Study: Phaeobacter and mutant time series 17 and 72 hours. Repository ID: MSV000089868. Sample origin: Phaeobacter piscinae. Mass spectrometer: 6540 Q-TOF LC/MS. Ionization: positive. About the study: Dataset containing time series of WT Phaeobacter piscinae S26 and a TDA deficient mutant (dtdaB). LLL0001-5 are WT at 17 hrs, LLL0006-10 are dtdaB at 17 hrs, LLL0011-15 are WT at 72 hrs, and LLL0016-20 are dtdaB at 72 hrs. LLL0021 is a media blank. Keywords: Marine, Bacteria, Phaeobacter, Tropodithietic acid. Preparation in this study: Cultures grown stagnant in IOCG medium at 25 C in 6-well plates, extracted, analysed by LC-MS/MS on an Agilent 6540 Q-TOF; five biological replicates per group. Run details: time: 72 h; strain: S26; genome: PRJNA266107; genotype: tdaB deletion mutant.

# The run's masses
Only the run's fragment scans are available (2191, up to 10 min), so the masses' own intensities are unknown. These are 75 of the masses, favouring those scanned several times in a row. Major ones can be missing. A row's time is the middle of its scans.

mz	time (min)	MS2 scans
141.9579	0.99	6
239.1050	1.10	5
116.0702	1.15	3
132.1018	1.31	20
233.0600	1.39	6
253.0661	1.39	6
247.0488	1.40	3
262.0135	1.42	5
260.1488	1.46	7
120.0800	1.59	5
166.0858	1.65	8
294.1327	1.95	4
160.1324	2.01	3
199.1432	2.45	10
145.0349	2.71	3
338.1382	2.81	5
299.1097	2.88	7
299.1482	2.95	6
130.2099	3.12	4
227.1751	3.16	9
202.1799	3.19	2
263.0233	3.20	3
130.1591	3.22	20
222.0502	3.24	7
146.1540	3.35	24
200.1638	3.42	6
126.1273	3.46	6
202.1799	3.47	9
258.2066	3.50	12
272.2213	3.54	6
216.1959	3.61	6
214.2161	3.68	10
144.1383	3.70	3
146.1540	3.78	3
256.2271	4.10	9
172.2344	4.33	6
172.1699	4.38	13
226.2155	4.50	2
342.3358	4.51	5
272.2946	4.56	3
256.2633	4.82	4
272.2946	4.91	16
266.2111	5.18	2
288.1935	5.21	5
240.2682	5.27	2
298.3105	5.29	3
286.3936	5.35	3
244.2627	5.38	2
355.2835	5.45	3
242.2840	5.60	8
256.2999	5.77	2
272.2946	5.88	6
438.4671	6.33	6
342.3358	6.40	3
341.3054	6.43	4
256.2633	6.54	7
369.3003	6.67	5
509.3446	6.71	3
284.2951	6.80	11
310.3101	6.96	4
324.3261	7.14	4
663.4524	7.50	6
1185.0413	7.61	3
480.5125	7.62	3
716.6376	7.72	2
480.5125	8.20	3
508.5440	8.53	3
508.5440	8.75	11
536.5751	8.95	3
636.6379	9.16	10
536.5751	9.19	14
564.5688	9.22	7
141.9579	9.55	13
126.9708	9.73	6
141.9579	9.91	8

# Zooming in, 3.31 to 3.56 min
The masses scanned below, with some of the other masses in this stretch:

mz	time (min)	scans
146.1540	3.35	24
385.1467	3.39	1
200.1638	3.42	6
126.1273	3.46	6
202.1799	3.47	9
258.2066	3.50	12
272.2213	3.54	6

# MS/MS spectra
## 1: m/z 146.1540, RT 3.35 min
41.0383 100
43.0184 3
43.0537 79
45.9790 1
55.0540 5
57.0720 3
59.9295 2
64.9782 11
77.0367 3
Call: The ion is C8H20NO+.
Peaks:
- 41.0383 C3H5+
- 43.0537 C3H7+
- 55.0540 C4H7+

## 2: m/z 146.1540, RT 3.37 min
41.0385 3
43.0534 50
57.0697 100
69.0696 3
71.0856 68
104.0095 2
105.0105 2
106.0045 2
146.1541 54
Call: The ion is C8H20NO+. Likely class: Organonitrogen compounds.
Peaks:
- 43.0534 C3H7+
- 57.0697 C4H9+
- 71.0856 C5H11+
- 146.1541 C8H20NO+ precursor

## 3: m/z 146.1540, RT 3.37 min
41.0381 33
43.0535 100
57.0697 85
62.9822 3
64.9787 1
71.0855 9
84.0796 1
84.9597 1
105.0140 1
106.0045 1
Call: The ion is C8H20NO+.
Peaks:
- 41.0381 C3H5+
- 43.0535 C3H7+
- 57.0697 C4H9+
- 71.0855 C5H11+

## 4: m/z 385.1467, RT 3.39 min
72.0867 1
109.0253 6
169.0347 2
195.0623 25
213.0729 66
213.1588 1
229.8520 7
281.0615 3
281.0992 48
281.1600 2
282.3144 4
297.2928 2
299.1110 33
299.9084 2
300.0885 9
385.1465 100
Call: [M+Na]+ of C16H26O9, probably CC(O)CC(=O)OC(C)CC(=O)OC(C)CC(=O)OC(C)CC(=O)O.
Peaks:
- 109.0253 C4H6NaO2+
- 195.0623 C8H12NaO4+
- 213.0729 C8H14NaO5+
- 281.0615 C11H14NaO7+
- 281.0992 C12H18NaO6+
- 385.1465 C16H26NaO9+ precursor
Possible structures for C16H26O9 [M+Na]+ (probability):
- 0.77 CC(O)CC(=O)OC(C)CC(=O)OC(C)CC(=O)OC(C)CC(=O)O
- 0.23 other

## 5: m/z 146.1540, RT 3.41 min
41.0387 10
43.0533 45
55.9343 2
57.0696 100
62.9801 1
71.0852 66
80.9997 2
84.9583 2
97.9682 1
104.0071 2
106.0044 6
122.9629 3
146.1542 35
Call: The ion is C8H20NO+. Likely class: Organonitrogen compounds.
Peaks:
- 41.0387 C3H5+
- 43.0533 C3H7+
- 57.0696 C4H9+
- 71.0852 C5H11+
- 146.1542 C8H20NO+ precursor

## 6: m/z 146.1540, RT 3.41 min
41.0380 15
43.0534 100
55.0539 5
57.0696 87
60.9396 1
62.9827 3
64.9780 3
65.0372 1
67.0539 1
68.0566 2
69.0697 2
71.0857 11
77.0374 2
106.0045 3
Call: The ion is C8H20NO+.
Peaks:
- 41.0380 C3H5+
- 43.0534 C3H7+
- 55.0539 C4H7+
- 57.0696 C4H9+
- 71.0857 C5H11+

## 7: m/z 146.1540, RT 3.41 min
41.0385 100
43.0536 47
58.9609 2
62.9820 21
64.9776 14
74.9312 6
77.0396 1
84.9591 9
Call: The ion is C8H20NO+.
Peaks:
- 41.0385 C3H5+
- 43.0536 C3H7+

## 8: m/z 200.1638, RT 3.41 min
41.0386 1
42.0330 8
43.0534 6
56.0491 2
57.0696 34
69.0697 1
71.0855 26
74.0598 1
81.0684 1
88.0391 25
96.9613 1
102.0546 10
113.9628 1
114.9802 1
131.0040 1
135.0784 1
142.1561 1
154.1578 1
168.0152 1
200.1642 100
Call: The ion is C11H22NO2+.
Peaks:
- 42.0330 C2H4N+
- 43.0534 C3H7+
- 56.0491 C3H6N+
- 57.0696 C4H9+
- 71.0855 C5H11+
- 74.0598 C3H8NO+
- 88.0391 C3H6NO2+
- 102.0546 C4H8NO2+
- 200.1642 C11H22NO2+ precursor

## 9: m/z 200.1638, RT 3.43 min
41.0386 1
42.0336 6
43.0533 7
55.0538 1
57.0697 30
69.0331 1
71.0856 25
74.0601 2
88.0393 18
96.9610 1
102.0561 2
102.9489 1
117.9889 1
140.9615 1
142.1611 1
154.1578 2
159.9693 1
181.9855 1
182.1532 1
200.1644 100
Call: The ion is C11H22NO2+.
Peaks:
- 42.0336 C2H4N+
- 43.0533 C3H7+
- 57.0697 C4H9+
- 71.0856 C5H11+
- 74.0601 C3H8NO+
- 88.0393 C3H6NO2+
- 154.1578 C10H20N+
- 200.1644 C11H22NO2+ precursor

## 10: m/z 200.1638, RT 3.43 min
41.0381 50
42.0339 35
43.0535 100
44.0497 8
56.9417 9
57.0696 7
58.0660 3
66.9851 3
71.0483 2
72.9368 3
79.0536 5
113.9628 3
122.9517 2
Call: The ion is C11H22NO2+.
Peaks:
- 41.0381 C3H5+
- 42.0339 C2H4N+
- 43.0535 C3H7+
- 44.0497 C2H6N+
- 57.0696 C4H9+
- 79.0536 C6H7+

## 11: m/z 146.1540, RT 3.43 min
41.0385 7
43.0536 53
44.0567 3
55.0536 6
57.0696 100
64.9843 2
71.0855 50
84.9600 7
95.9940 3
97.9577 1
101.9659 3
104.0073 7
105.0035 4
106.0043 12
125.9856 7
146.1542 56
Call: The ion is C8H20NO+.
Peaks:
- 41.0385 C3H5+
- 43.0536 C3H7+
- 55.0536 C4H7+
- 57.0696 C4H9+
- 71.0855 C5H11+
- 146.1542 C8H20NO+ precursor

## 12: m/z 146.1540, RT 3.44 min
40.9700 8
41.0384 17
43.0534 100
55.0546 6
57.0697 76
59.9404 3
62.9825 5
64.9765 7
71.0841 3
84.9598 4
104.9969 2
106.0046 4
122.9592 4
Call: The ion is C8H20NO+.
Peaks:
- 41.0384 C3H5+
- 43.0534 C3H7+
- 55.0546 C4H7+
- 57.0697 C4H9+

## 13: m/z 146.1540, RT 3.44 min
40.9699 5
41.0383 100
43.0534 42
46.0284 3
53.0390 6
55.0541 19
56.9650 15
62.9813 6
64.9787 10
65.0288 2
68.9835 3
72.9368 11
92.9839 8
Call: The ion is C8H20NO+.
Peaks:
- 41.0383 C3H5+
- 43.0534 C3H7+
- 53.0390 C4H5+
- 55.0541 C4H7+

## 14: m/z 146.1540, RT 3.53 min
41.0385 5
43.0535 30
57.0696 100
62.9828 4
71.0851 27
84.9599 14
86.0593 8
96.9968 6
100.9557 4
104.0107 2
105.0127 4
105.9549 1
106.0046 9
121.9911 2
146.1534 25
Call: The ion is C8H20NO+.
Peaks:
- 41.0385 C3H5+
- 43.0535 C3H7+
- 57.0696 C4H9+
- 71.0851 C5H11+
- 146.1534 C8H20NO+ precursor

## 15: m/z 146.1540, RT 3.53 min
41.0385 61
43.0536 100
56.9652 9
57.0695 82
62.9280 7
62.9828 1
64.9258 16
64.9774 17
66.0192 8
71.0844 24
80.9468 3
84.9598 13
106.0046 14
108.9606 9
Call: The ion is C8H20NO+.
Peaks:
- 41.0385 C3H5+
- 43.0536 C3H7+
- 57.0695 C4H9+
- 71.0844 C5H11+

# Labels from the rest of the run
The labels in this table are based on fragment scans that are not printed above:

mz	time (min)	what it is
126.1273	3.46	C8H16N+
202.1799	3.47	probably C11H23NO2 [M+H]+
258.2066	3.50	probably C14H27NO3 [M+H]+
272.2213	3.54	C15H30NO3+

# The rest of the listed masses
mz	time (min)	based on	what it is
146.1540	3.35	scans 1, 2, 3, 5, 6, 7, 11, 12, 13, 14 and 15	C8H20NO+
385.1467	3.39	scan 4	likely CC(O)CC(=O)OC(C)CC(=O)OC(C)CC(=O)OC(C)CC(=O)O, C16H26O9 [M+Na]+
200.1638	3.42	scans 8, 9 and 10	C11H22NO2+